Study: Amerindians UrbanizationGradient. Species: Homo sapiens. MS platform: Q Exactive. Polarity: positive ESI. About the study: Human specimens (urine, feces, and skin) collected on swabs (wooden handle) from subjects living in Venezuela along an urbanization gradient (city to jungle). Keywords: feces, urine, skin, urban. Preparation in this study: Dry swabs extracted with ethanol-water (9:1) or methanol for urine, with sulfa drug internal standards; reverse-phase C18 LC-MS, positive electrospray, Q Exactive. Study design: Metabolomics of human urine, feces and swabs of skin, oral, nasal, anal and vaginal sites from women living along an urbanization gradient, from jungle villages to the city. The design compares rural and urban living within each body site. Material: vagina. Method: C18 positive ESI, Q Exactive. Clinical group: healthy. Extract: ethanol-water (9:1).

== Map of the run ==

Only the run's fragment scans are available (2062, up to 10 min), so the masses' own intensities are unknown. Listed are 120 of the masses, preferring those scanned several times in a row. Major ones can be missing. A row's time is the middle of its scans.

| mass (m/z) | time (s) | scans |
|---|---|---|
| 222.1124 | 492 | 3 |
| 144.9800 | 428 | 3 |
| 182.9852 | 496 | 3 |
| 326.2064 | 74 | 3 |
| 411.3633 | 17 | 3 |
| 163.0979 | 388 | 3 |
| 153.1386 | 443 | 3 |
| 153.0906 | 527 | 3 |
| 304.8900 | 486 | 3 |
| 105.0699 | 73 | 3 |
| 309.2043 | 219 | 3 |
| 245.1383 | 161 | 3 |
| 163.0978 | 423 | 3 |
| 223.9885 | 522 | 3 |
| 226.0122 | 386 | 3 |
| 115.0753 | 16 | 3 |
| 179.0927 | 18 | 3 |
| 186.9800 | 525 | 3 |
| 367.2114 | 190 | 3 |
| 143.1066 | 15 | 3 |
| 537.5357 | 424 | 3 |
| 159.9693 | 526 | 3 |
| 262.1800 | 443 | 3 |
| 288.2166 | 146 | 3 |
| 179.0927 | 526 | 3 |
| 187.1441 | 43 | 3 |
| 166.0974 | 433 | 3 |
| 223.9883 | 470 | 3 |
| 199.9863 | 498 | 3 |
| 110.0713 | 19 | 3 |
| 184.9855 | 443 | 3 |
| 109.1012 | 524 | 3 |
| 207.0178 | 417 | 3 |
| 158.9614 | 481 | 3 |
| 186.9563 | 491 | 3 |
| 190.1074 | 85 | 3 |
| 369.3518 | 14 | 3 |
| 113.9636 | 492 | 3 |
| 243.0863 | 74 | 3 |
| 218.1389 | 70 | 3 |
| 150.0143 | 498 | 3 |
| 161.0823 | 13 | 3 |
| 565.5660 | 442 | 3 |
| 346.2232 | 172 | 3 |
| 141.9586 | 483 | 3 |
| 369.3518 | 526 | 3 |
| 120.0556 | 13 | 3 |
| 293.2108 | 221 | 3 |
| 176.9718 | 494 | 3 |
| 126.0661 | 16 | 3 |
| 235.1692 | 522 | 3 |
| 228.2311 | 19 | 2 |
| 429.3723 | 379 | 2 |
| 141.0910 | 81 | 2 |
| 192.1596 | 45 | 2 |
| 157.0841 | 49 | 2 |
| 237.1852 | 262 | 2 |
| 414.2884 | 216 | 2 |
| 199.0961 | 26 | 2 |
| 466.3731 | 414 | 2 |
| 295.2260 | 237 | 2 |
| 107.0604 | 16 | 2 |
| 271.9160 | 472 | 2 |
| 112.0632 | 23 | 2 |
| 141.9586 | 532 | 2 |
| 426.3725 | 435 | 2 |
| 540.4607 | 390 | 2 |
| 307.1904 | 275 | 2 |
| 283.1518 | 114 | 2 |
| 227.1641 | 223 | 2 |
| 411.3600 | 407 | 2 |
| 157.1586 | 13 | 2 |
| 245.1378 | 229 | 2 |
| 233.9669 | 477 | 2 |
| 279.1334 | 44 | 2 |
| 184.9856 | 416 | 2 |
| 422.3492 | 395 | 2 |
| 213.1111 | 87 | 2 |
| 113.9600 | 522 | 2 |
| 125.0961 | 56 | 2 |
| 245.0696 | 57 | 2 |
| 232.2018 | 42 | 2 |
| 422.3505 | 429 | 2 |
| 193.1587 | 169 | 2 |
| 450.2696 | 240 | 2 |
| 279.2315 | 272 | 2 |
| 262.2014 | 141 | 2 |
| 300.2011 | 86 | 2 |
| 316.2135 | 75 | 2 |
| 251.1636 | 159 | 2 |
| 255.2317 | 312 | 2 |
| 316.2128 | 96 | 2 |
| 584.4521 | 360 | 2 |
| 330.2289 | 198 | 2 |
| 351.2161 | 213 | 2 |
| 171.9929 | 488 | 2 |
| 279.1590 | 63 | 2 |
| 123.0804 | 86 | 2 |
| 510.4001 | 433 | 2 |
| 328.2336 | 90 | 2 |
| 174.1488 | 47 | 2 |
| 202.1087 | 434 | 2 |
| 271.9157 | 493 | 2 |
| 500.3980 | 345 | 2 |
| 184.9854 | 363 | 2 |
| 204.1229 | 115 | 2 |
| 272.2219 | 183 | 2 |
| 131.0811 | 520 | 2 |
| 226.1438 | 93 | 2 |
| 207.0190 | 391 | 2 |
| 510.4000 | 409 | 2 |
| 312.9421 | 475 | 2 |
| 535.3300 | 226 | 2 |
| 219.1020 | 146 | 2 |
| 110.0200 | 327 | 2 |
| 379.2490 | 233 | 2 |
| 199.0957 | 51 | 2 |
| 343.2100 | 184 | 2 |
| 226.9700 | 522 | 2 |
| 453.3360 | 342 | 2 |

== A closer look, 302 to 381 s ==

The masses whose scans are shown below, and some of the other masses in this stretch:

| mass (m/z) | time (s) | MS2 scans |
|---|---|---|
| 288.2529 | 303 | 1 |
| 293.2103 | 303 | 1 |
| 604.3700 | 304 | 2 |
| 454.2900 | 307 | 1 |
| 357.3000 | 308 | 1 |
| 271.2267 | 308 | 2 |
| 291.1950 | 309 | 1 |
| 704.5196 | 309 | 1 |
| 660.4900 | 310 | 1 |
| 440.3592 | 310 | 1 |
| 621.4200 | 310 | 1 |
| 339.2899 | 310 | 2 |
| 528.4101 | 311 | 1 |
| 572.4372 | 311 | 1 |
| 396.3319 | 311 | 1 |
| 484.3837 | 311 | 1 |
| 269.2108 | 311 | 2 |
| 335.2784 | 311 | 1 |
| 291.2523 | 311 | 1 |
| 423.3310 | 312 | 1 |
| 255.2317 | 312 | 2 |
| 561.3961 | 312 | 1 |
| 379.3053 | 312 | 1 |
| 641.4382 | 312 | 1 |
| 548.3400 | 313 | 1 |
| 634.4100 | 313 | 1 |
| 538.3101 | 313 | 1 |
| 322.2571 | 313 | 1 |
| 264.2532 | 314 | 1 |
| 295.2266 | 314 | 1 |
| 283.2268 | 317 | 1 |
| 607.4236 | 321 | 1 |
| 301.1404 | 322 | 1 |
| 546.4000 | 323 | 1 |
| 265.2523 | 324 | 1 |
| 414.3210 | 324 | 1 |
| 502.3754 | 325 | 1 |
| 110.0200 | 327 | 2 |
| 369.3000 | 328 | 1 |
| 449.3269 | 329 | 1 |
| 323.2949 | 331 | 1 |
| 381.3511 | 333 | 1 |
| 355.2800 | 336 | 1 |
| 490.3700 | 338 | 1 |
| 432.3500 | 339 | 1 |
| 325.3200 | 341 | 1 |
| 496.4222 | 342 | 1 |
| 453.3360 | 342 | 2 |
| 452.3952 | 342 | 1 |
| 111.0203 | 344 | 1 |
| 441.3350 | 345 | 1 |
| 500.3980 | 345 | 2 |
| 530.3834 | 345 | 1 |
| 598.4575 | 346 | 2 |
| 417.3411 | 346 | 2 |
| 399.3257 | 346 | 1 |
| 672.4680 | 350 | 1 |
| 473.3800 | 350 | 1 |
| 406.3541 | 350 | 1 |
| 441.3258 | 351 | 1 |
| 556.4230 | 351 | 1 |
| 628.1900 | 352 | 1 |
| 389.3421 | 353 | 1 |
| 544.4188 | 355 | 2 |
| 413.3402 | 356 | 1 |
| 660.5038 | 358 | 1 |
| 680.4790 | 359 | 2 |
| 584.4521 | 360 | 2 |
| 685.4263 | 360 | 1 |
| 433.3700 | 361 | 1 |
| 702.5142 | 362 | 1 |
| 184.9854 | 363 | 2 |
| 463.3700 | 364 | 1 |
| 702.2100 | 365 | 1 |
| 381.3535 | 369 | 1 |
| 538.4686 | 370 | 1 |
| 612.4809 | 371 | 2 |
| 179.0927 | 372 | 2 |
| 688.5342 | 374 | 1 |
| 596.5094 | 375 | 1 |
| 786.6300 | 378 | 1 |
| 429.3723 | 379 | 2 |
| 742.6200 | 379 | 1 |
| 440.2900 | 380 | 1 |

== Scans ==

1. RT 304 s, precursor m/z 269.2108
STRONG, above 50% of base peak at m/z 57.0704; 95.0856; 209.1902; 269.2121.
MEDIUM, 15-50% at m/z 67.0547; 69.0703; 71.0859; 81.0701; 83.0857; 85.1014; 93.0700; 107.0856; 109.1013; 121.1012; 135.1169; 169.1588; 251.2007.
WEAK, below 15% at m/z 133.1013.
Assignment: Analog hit: 8-hydroxy-8-(3-octyloxiran-2-yl)octanoic acid | CCCCCCCCC1OC1C(O)CCCCCCC(=O)O | [M+H-H2O]+ | delta -28.0313 | -C2H4. That gives C16H29O3+. The link is tentative.
Peak assignments: 57.0704: C4H9+; 67.0547: C5H7+; 69.0703: C5H9+; 71.0859: C5H11+; 81.0701: C6H9+; 83.0857: C6H11+; 85.1014: C6H13+; 93.0700: C7H9+; 95.0856: C7H11+; 107.0856: C8H11+; 109.1013: C8H13+; 133.1013: C10H13+; 135.1169: C10H15+; 251.2007: C16H27O2+ (H2O lost); 269.2121: C16H29O3+ (precursor)

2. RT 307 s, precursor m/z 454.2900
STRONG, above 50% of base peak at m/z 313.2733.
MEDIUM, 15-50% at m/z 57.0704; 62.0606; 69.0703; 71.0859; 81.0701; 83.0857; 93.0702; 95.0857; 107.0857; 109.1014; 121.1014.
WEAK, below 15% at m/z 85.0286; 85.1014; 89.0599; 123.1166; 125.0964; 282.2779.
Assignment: Ion formula probably C21H45NO7P+. A better scan would help confirm this.
Peak assignments: 57.0704: C4H9+; 62.0606: C2H8NO+; 69.0703: C5H9+; 71.0859: C5H11+; 81.0701: C6H9+; 83.0857: C6H11+; 85.0286: C4H5O2+; 85.1014: C6H13+; 89.0599: C4H9O2+; 93.0702: C7H9+; 95.0857: C7H11+; 107.0857: C8H11+; 109.1014: C8H13+; 123.1166: C9H15+; 125.0964: C8H13O+; 282.2779: C18H36NO+; 313.2733: C19H37O3+

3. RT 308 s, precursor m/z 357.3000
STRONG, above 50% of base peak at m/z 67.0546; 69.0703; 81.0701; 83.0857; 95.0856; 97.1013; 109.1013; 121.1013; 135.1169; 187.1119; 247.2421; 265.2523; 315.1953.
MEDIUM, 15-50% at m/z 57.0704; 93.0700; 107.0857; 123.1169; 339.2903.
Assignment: The ion is C21H41O4+.
Peak assignments: 57.0704: C4H9+; 67.0546: C5H7+; 69.0703: C5H9+; 81.0701: C6H9+; 83.0857: C6H11+; 93.0700: C7H9+; 95.0856: C7H11+; 97.1013: C7H13+; 107.0857: C8H11+; 109.1013: C8H13+; 123.1169: C9H15+; 135.1169: C10H15+; 247.2421: C18H31+; 265.2523: C18H33O+ (C3H8O3 lost); 339.2903: C21H39O3+ (H2O lost)

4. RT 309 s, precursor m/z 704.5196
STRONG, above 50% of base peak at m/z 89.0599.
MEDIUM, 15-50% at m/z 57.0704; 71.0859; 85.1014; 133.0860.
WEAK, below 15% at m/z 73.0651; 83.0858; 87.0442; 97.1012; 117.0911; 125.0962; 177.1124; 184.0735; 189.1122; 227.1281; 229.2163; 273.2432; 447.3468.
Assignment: Tentatively CCCCCCCCCCOCCOCCOCCOCCOCCOCCOCCOCCOCCOCCOCCOCCO or a related isomer (C34H70O13, [M+NH4]+). Class: Organooxygen compounds.
Peak assignments: 57.0704: C4H9+; 71.0859: C5H11+; 73.0651: C4H9O+; 83.0858: C6H11+; 85.1014: C6H13+; 87.0442: C4H7O2+; 89.0599: C4H9O2+; 97.1012: C7H13+; 117.0911: C6H13O2+; 125.0962: C8H13O+; 133.0860: C6H13O3+; 177.1124: C8H17O4+; 227.1281: C12H19O4+; 229.2163: C14H29O2+; 273.2432: C16H33O3+

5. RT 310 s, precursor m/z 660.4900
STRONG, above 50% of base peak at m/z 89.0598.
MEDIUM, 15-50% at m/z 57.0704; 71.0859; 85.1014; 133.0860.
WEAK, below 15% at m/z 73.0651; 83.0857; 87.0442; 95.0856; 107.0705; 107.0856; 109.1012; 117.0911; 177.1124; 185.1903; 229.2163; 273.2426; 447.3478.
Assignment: Tentatively CCCCCCCCCCOCCOCCOCCOCCOCCOCCOCCOCCOCCOCCOCCO or a related isomer (C32H66O12, [M+NH4]+).
Peak assignments: 57.0704: C4H9+; 71.0859: C5H11+; 73.0651: C4H9O+; 83.0857: C6H11+; 85.1014: C6H13+; 87.0442: C4H7O2+; 89.0598: C4H9O2+; 95.0856: C7H11+; 117.0911: C6H13O2+; 133.0860: C6H13O3+; 177.1124: C8H17O4+; 229.2163: C14H29O2+

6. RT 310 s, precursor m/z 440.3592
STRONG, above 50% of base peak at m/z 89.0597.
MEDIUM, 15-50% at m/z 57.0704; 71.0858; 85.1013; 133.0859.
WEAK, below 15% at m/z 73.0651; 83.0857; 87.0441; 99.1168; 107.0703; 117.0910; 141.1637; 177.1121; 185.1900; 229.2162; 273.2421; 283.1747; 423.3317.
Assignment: Tentatively CCCCCCCCCCOCCOCCOCCOCCOCCOCCO or a related isomer (C22H46O7, [M+NH4]+). Class: Organooxygen compounds.
Peak assignments: 57.0704: C4H9+; 71.0858: C5H11+; 73.0651: C4H9O+; 85.1013: C6H13+; 89.0597: C4H9O2+; 133.0859: C6H13O3+; 177.1121: C8H17O4+; 229.2162: C14H29O2+; 283.1747: C12H27O7+; 423.3317: C22H47O7+ (NH3 lost)

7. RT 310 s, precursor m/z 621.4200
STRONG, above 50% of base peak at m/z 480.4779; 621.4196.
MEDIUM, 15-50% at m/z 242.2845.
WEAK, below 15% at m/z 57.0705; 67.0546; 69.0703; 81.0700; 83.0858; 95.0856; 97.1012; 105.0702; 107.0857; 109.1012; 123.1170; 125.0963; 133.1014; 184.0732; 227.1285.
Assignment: Likely formula C30H62O11 ([M+Na]+, ion C30H62NaO11+). Another ion of the same compound would help confirm this.
Peak assignments: 57.0705: C4H9+; 67.0546: C5H7+; 69.0703: C5H9+; 81.0700: C6H9+; 83.0858: C6H11+; 95.0856: C7H11+; 97.1012: C7H13+; 105.0702: C8H9+; 107.0857: C8H11+; 109.1012: C8H13+; 123.1170: C9H15+; 125.0963: C8H13O+; 133.1014: C10H13+; 227.1285: C12H19O4+; 621.4196: C30H62NaO11+ (precursor)

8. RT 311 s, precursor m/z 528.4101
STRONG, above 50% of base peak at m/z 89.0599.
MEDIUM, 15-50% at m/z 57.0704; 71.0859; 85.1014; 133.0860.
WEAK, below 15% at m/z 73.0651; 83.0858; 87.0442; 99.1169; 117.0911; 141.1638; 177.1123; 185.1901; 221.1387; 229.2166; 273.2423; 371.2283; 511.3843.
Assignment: Likely CCCCCCCCCCOCCOCCOCCOCCOCCOCCOCCOCCO or a close isomer (C26H54O9, [M+NH4]+). Class: Organooxygen compounds.
Peak assignments: 57.0704: C4H9+; 71.0859: C5H11+; 73.0651: C4H9O+; 85.1014: C6H13+; 87.0442: C4H7O2+; 89.0599: C4H9O2+; 117.0911: C6H13O2+; 133.0860: C6H13O3+; 177.1123: C8H17O4+; 229.2166: C14H29O2+; 273.2423: C16H33O3+; 511.3843: C26H55O9+ (NH3 lost)

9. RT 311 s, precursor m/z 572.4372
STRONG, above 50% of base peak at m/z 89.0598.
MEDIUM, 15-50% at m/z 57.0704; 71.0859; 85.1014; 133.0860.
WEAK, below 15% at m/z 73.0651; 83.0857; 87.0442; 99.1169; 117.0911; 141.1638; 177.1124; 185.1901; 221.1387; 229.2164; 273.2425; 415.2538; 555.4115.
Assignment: Tentatively CCCCCCCCCCOCCOCCOCCOCCOCCOCCOCCOCCOCCO or a related isomer (C28H58O10, [M+NH4]+). Class: Organooxygen compounds.
Peak assignments: 57.0704: C4H9+; 71.0859: C5H11+; 73.0651: C4H9O+; 85.1014: C6H13+; 87.0442: C4H7O2+; 89.0598: C4H9O2+; 117.0911: C6H13O2+; 133.0860: C6H13O3+; 141.1638: C10H21+; 177.1124: C8H17O4+; 229.2164: C14H29O2+

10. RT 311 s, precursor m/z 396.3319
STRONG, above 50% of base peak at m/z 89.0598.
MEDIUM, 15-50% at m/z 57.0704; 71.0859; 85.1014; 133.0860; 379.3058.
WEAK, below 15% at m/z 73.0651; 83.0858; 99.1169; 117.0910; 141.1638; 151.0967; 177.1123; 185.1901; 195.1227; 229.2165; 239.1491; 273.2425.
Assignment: Tentatively 2-[2-[2-[2-(2-decoxyethoxy)ethoxy]ethoxy]ethoxy]ethanol, CCCCCCCCCCOCCOCCOCCOCCOCCO or a related isomer (C20H42O6, [M+NH4]+). Class: Organooxygen compounds.
Peak assignments: 57.0704: C4H9+; 71.0859: C5H11+; 73.0651: C4H9O+; 85.1014: C6H13+; 89.0598: C4H9O2+; 133.0860: C6H13O3+; 177.1123: C8H17O4+; 239.1491: C10H23O6+; 379.3058: C20H43O6+ (NH3 lost)

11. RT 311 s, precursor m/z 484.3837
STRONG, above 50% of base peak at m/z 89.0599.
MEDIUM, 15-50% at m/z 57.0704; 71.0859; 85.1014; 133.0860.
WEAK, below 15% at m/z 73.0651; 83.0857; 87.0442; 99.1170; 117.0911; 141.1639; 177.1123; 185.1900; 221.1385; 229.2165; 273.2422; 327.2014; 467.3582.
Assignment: Tentatively CCCCCCCCCCOCCOCCOCCOCCOCCOCCOCCO or a related isomer (C24H50O8, [M+NH4]+). Class: Organooxygen compounds.
Peak assignments: 57.0704: C4H9+; 71.0859: C5H11+; 73.0651: C4H9O+; 85.1014: C6H13+; 89.0599: C4H9O2+; 117.0911: C6H13O2+; 133.0860: C6H13O3+; 177.1123: C8H17O4+; 229.2165: C14H29O2+; 327.2014: C14H31O8+; 467.3582: C24H51O8+ (NH3 lost)

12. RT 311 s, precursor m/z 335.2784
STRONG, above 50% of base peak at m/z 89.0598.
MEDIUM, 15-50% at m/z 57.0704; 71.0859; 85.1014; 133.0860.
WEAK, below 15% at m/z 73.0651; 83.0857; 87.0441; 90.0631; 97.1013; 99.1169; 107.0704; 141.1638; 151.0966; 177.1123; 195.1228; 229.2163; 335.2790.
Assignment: Tentatively 2-[2-[2-(2-decoxyethoxy)ethoxy]ethoxy]ethanol, CCCCCCCCCCOCCOCCOCCOCCO or a related isomer (C18H38O5, [M+H]+). Class: Organooxygen compounds.
Peak assignments: 57.0704: C4H9+; 71.0859: C5H11+; 85.1014: C6H13+; 107.0704: C4H11O3+; 151.0966: C6H15O4+; 195.1228: C8H19O5+; 335.2790: C18H39O5+ (precursor)

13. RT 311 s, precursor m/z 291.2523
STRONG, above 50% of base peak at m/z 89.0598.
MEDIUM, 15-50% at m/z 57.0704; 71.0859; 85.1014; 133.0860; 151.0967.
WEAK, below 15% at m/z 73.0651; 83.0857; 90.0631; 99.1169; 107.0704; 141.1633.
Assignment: Tentatively 2-[2-(2-decoxyethoxy)ethoxy]ethanol, CCCCCCCCCCOCCOCCOCCO or a related isomer (C16H34O4, [M+H]+). Class: Organooxygen compounds.
Peak assignments: 57.0704: C4H9+; 71.0859: C5H11+; 85.1014: C6H13+; 107.0704: C4H11O3+; 151.0967: C6H15O4+

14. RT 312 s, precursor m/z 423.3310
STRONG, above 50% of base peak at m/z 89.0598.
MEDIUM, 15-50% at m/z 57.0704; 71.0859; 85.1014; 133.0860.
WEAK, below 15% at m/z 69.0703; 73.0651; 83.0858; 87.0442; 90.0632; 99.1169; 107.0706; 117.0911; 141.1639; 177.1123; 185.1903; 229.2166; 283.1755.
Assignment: Tentatively CCCCCCCCCCOCCOCCOCCOCCOCCOCCO or a related isomer (C22H46O7, [M+H]+). Class: Organooxygen compounds.
Peak assignments: 57.0704: C4H9+; 71.0859: C5H11+; 73.0651: C4H9O+; 85.1014: C6H13+; 89.0598: C4H9O2+; 133.0860: C6H13O3+; 177.1123: C8H17O4+

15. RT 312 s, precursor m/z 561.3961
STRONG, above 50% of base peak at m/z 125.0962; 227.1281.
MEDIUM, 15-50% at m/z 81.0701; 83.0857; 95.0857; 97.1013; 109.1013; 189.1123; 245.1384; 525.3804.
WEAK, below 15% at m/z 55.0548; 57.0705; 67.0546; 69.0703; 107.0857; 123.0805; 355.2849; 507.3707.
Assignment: Ion formula probably C30H57O9+.
Peak assignments: 55.0548: C4H7+; 57.0705: C4H9+; 67.0546: C5H7+; 69.0703: C5H9+; 81.0701: C6H9+; 83.0857: C6H11+; 95.0857: C7H11+; 97.1013: C7H13+; 107.0857: C8H11+; 109.1013: C8H13+; 123.0805: C8H11O+; 125.0962: C8H13O+; 189.1123: C9H17O4+; 227.1281: C12H19O4+; 245.1384: C12H21O5+; 355.2849: C21H39O4+; 507.3707: C30H51O6+ (3 H2O lost); 525.3804: C30H53O7+ (2 H2O lost)

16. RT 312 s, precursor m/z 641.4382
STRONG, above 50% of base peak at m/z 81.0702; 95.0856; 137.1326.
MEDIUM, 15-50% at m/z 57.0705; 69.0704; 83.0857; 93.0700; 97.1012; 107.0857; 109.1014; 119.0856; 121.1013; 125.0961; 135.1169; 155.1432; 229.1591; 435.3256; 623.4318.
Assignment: Ion formula probably C39H61O7+. Another ion of the same compound would help confirm this.
Peak assignments: 57.0705: C4H9+; 69.0704: C5H9+; 81.0702: C6H9+; 83.0857: C6H11+; 93.0700: C7H9+; 95.0856: C7H11+; 97.1012: C7H13+; 107.0857: C8H11+; 109.1014: C8H13+; 119.0856: C9H11+; 125.0961: C8H13O+; 135.1169: C10H15+; 137.1326: C10H17+; 155.1432: C10H19O+; 229.1591: C16H21O+; 435.3256: C30H43O2+; 623.4318: C39H59O6+ (H2O lost)

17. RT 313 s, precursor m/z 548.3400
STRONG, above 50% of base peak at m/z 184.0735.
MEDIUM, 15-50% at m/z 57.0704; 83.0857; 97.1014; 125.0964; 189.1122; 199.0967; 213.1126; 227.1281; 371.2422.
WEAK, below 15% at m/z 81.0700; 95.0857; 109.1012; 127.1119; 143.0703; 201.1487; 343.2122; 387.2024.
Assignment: Small ions: 125.0964 C8H13O+, 109.1012 C8H13+, 97.1014 C7H13+, 95.0857 C7H11+, 83.0857 C6H11+, 81.0700 C6H9+, 57.0704 C4H9+. Formula: undetermined. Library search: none.

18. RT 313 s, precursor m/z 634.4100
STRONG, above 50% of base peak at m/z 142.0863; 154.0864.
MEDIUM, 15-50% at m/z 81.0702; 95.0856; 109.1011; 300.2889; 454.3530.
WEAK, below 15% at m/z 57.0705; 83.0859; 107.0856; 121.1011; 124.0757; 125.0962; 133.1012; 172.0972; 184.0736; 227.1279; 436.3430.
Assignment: Small ions: 133.1012 C10H13+, 109.1011 C8H13+, 107.0856 C8H11+, 95.0856 C7H11+, 83.0859 C6H11+, 81.0702 C6H9+, 57.0705 C4H9+. Tentative formulas, best first: C39H56NO6+ 0.44; C32H61NO9P+ 0.13. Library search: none.

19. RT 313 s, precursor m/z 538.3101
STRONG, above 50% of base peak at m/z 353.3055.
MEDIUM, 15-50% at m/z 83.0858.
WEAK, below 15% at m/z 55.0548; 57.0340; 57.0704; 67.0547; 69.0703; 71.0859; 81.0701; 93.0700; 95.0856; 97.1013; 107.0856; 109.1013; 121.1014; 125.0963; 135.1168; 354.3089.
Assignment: The ion is C25H49NO9P+. Class: Glycerophospholipids.
Peak assignments: 55.0548: C4H7+; 57.0340: C3H5O+; 57.0704: C4H9+; 67.0547: C5H7+; 69.0703: C5H9+; 71.0859: C5H11+; 81.0701: C6H9+; 83.0858: C6H11+; 93.0700: C7H9+; 95.0856: C7H11+; 97.1013: C7H13+; 107.0856: C8H11+; 109.1013: C8H13+; 125.0963: C8H13O+; 135.1168: C10H15+; 353.3055: C22H41O3+

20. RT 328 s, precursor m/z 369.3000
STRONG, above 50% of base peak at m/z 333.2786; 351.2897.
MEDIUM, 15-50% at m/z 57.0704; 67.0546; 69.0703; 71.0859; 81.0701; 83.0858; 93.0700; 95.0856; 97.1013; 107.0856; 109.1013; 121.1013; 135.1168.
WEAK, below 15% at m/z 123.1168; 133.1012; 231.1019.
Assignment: The ion is C22H41O4+.
Peak assignments: 57.0704: C4H9+; 67.0546: C5H7+; 69.0703: C5H9+; 71.0859: C5H11+; 81.0701: C6H9+; 83.0858: C6H11+; 93.0700: C7H9+; 95.0856: C7H11+; 97.1013: C7H13+; 107.0856: C8H11+; 109.1013: C8H13+; 123.1168: C9H15+; 133.1012: C10H13+; 135.1168: C10H15+; 333.2786: C22H37O2+ (2 H2O lost); 351.2897: C22H39O3+ (H2O lost)

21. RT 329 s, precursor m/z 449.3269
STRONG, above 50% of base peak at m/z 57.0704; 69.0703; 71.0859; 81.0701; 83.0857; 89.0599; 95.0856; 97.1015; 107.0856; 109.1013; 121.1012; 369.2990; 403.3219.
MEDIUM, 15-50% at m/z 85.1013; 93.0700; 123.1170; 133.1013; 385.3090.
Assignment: The ion is C27H45O5+.
Peak assignments: 57.0704: C4H9+; 69.0703: C5H9+; 71.0859: C5H11+; 81.0701: C6H9+; 83.0857: C6H11+; 85.1013: C6H13+; 93.0700: C7H9+; 95.0856: C7H11+; 97.1015: C7H13+; 107.0856: C8H11+; 109.1013: C8H13+; 123.1170: C9H15+; 133.1013: C10H13+; 369.2990: C22H41O4+ (C5H4O lost); 385.3090: C26H41O2+ (CH2O2 + H2O lost); 403.3219: C26H43O3+ (CH2O2 lost)

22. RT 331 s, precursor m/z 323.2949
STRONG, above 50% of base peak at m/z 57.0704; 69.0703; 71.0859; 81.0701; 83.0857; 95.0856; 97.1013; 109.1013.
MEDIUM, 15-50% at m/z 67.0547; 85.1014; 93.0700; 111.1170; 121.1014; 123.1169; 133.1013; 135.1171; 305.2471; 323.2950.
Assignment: The ion is C21H39O2+.
Peak assignments: 57.0704: C4H9+; 67.0547: C5H7+; 69.0703: C5H9+; 71.0859: C5H11+; 81.0701: C6H9+; 83.0857: C6H11+; 85.1014: C6H13+; 93.0700: C7H9+; 95.0856: C7H11+; 97.1013: C7H13+; 109.1013: C8H13+; 111.1170: C8H15+; 123.1169: C9H15+; 133.1013: C10H13+; 135.1171: C10H15+; 323.2950: C21H39O2+ (precursor)

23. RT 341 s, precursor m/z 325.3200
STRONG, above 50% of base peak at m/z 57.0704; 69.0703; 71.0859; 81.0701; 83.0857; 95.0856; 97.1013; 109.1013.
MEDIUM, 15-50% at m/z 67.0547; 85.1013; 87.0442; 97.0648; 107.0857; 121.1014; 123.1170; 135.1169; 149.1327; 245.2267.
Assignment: C20H41N2O+ fits the precursor's mass; [M+NH4]+ of C20H37NO. Structure not assigned.
Peak assignments: 57.0704: C4H9+; 67.0547: C5H7+; 69.0703: C5H9+; 71.0859: C5H11+; 81.0701: C6H9+; 83.0857: C6H11+; 85.1013: C6H13+; 95.0856: C7H11+; 97.0648: C6H9O+; 97.1013: C7H13+; 107.0857: C8H11+; 109.1013: C8H13+; 123.1170: C9H15+; 135.1169: C10H15+; 149.1327: C11H17+

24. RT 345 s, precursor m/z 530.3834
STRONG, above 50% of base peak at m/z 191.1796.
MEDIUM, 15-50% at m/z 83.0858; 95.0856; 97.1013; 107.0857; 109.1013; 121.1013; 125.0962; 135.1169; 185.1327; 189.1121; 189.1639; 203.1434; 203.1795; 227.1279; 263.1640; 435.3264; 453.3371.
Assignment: Likely formula C32H48O5 ([M+NH4]+, ion C32H52NO5+).
Peak assignments: 83.0858: C6H11+; 95.0856: C7H11+; 97.1013: C7H13+; 107.0857: C8H11+; 109.1013: C8H13+; 125.0962: C8H13O+; 135.1169: C10H15+; 185.1327: C14H17+; 189.1121: C9H17O4+; 189.1639: C14H21+; 191.1796: C14H23+; 203.1434: C14H19O+; 203.1795: C15H23+; 227.1279: C12H19O4+; 263.1640: C16H23O3+; 435.3264: C30H43O2+; 453.3371: C30H45O3+ (C2H7NO2 lost)

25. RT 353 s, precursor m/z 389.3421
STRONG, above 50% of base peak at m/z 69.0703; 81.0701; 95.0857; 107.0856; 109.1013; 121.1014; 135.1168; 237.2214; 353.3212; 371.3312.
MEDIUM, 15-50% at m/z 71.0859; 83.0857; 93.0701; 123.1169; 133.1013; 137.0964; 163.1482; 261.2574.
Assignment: The ion is C26H45O2+.
Peak assignments: 69.0703: C5H9+; 71.0859: C5H11+; 81.0701: C6H9+; 83.0857: C6H11+; 93.0701: C7H9+; 95.0857: C7H11+; 107.0856: C8H11+; 109.1013: C8H13+; 123.1169: C9H15+; 133.1013: C10H13+; 135.1168: C10H15+; 137.0964: C9H13O+; 163.1482: C12H19+; 237.2214: C16H29O+; 261.2574: C19H33+; 353.3212: C26H41+ (2 H2O lost); 371.3312: C26H43O+ (H2O lost)

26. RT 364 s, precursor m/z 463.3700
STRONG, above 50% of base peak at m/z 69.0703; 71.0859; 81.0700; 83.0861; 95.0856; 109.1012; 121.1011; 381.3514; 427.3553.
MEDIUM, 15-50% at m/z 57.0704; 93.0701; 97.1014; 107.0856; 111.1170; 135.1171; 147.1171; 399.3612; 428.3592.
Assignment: Small ions: 147.1171 C11H15+, 135.1171 C10H15+, 111.1170 C8H15+, 109.1012 C8H13+, 107.0856 C8H11+, 97.1014 C7H13+, 95.0856 C7H11+, 93.0701 C7H9+, 83.0861 C6H11+, 81.0700 C6H9+, 71.0859 C5H11+, 69.0703 C5H9+, 57.0704 C4H9+. Tentative formulas, best first: C29H52O2P+ 0.16. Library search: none.

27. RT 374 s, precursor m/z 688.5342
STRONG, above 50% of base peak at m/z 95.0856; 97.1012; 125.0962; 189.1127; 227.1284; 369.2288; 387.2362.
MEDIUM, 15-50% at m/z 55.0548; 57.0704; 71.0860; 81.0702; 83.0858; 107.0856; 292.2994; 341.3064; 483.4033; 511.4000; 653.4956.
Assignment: The ion is C38H74NO9+.
Peak assignments: 55.0548: C4H7+; 57.0704: C4H9+; 71.0860: C5H11+; 81.0702: C6H9+; 83.0858: C6H11+; 95.0856: C7H11+; 97.1012: C7H13+; 107.0856: C8H11+; 125.0962: C8H13O+; 189.1127: C9H17O4+; 227.1284: C12H19O4+; 292.2994: C20H38N+; 341.3064: C21H41O3+; 369.2288: C20H33O6+; 387.2362: C20H35O7+; 483.4033: C29H55O5+; 511.4000: C30H55O6+; 653.4956: C38H69O8+ (H2O + NH3 lost)

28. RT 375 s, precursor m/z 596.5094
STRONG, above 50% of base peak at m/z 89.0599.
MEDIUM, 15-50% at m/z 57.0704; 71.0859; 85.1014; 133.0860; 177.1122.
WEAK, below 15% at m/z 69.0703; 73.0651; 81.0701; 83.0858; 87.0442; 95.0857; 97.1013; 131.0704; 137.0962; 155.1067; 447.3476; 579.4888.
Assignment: Likely formula C32H66O8 ([M+NH4]+, ion C32H70NO8+). Class: Organooxygen compounds.
Possible structures for C32H66O8 [M+NH4]+ (probability): CCCCCCCCCCCCCCCCCCOCCOCCOCCOCCOCCOCCOCCO (0.51); not listed (0.49)
Peak assignments: 57.0704: C4H9+; 69.0703: C5H9+; 71.0859: C5H11+; 73.0651: C4H9O+; 81.0701: C6H9+; 83.0858: C6H11+; 85.1014: C6H13+; 87.0442: C4H7O2+; 95.0857: C7H11+; 97.1013: C7H13+; 131.0704: C6H11O3+; 137.0962: C9H13O+; 155.1067: C9H15O2+

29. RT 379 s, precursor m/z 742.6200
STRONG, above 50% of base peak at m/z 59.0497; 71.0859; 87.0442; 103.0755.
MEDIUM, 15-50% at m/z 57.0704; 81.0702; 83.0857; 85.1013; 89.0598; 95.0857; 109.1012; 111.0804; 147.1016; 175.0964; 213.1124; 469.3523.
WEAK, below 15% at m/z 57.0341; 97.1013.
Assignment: Ion formula probably C43H84NO8+.
Peak assignments: 57.0341: C3H5O+; 57.0704: C4H9+; 59.0497: C3H7O+; 71.0859: C5H11+; 81.0702: C6H9+; 83.0857: C6H11+; 85.1013: C6H13+; 87.0442: C4H7O2+; 95.0857: C7H11+; 97.1013: C7H13+; 103.0755: C5H11O2+; 109.1012: C8H13+; 111.0804: C7H11O+; 147.1016: C7H15O3+; 175.0964: C8H15O4+; 213.1124: C11H17O4+; 469.3523: C27H49O6+

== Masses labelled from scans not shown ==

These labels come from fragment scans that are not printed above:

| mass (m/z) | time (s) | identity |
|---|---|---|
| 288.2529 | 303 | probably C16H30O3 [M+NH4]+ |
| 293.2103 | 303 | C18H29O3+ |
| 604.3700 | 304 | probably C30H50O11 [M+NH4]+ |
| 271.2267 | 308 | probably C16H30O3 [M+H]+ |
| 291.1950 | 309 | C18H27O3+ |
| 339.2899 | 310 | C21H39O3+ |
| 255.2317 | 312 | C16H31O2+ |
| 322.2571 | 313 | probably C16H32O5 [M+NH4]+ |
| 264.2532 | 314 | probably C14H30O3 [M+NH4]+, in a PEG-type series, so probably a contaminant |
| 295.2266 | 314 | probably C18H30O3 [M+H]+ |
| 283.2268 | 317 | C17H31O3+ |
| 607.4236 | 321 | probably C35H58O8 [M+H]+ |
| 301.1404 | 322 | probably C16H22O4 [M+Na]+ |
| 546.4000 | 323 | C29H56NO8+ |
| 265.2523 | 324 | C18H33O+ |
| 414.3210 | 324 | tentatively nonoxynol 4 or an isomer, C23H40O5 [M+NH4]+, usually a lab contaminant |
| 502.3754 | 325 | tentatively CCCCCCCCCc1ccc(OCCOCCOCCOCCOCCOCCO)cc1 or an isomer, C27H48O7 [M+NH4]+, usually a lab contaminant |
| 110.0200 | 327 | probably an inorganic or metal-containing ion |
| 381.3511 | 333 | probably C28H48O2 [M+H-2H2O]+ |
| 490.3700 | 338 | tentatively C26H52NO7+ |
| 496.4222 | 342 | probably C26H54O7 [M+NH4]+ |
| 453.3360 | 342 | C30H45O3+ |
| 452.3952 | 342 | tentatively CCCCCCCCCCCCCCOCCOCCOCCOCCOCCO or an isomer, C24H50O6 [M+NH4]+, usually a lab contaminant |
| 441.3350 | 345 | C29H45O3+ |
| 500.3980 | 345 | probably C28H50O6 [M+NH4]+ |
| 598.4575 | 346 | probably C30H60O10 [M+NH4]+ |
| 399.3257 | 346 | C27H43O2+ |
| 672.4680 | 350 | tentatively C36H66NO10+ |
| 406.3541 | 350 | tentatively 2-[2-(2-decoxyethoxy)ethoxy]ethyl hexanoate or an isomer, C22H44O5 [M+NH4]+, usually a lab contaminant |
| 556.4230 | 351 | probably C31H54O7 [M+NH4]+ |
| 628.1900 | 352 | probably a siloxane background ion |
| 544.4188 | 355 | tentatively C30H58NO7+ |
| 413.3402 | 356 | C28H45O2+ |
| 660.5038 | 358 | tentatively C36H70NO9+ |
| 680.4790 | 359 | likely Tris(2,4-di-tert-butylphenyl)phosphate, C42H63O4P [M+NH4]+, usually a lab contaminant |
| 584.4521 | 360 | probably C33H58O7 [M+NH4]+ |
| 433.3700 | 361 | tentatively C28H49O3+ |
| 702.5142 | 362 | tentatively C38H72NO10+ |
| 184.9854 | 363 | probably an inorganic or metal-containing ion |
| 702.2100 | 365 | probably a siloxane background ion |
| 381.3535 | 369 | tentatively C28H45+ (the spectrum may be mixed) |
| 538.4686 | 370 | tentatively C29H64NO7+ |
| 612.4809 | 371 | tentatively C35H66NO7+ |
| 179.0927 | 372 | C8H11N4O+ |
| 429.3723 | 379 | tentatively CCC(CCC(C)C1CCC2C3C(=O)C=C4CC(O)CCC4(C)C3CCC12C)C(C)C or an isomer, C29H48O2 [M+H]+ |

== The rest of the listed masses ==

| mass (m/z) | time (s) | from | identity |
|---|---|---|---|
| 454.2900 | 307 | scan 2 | tentatively C21H45NO7P+ |
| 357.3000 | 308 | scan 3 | C21H41O4+ |
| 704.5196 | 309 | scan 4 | tentatively CCCCCCCCCCOCCOCCOCCOCCOCCOCCOCCOCCOCCOCCOCCOCCO or an isomer, C34H70O13 [M+NH4]+, usually a lab contaminant |
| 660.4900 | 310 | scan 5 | tentatively CCCCCCCCCCOCCOCCOCCOCCOCCOCCOCCOCCOCCOCCOCCO or an isomer, C32H66O12 [M+NH4]+, usually a lab contaminant |
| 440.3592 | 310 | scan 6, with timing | probably [M+NH4]+ of the molecule that gives 423.3310 (tentatively CCCCCCCCCCOCCOCCOCCOCCOCCOCCO or an isomer), usually a lab contaminant |
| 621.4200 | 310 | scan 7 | probably C30H62O11 [M+Na]+ |
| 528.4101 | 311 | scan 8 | likely CCCCCCCCCCOCCOCCOCCOCCOCCOCCOCCOCCO or an isomer, C26H54O9 [M+NH4]+, usually a lab contaminant |
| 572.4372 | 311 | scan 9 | tentatively CCCCCCCCCCOCCOCCOCCOCCOCCOCCOCCOCCOCCO or an isomer, C28H58O10 [M+NH4]+, usually a lab contaminant |
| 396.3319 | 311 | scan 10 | tentatively 2-[2-[2-[2-(2-decoxyethoxy)ethoxy]ethoxy]ethoxy]ethanol or an isomer, C20H42O6 [M+NH4]+, usually a lab contaminant |
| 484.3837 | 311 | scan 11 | tentatively CCCCCCCCCCOCCOCCOCCOCCOCCOCCOCCO or an isomer, C24H50O8 [M+NH4]+, usually a lab contaminant |
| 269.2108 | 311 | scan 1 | C16H29O3+ |
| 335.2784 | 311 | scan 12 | tentatively 2-[2-[2-(2-decoxyethoxy)ethoxy]ethoxy]ethanol or an isomer, C18H38O5 [M+H]+, usually a lab contaminant |
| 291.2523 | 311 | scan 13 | tentatively 2-[2-(2-decoxyethoxy)ethoxy]ethanol or an isomer, C16H34O4 [M+H]+, usually a lab contaminant |
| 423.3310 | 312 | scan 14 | tentatively CCCCCCCCCCOCCOCCOCCOCCOCCOCCO or an isomer, C22H46O7 [M+H]+, usually a lab contaminant |
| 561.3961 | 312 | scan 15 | tentatively C30H57O9+ |
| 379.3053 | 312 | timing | probably [M+H]+ of the molecule that gives 396.3319 (C20H42O6), usually a lab contaminant |
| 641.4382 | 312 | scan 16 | tentatively C39H61O7+ |
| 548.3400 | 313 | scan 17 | no label |
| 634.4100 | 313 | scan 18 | no label |
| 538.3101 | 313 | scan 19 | C25H49NO9P+ |
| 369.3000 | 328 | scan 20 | C22H41O4+ |
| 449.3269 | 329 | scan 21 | C27H45O5+ |
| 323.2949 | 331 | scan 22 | C21H39O2+ |
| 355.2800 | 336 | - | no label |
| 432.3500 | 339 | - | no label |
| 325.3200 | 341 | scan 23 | probably C20H37NO [M+NH4]+ |
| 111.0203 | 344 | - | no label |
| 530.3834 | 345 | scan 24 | probably C32H48O5 [M+NH4]+ |
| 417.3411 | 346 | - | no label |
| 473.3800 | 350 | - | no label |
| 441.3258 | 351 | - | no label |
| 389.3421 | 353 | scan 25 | C26H45O2+ |
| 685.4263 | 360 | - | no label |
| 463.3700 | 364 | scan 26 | no label |
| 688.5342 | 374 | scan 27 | C38H74NO9+ |
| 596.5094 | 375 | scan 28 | probably C32H66O8 [M+NH4]+ |
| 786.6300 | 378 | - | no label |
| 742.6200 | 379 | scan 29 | tentatively C43H84NO8+ |
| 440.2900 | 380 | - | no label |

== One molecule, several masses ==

- At 311 s, 2 masses probably come from one molecule, tentatively 2-[2-[2-[2-(2-decoxyethoxy)ethoxy]ethoxy]ethoxy]ethanol or an isomer (C20H42O6), usually a lab contaminant: 396.3319 [M+NH4]+ and 379.3053 [M+H]+.
- At 312 s, 2 masses probably come from one molecule, tentatively CCCCCCCCCCOCCOCCOCCOCCOCCOCCO or an isomer (C22H46O7), usually a lab contaminant: 423.3310 [M+H]+ and 440.3592 [M+NH4]+.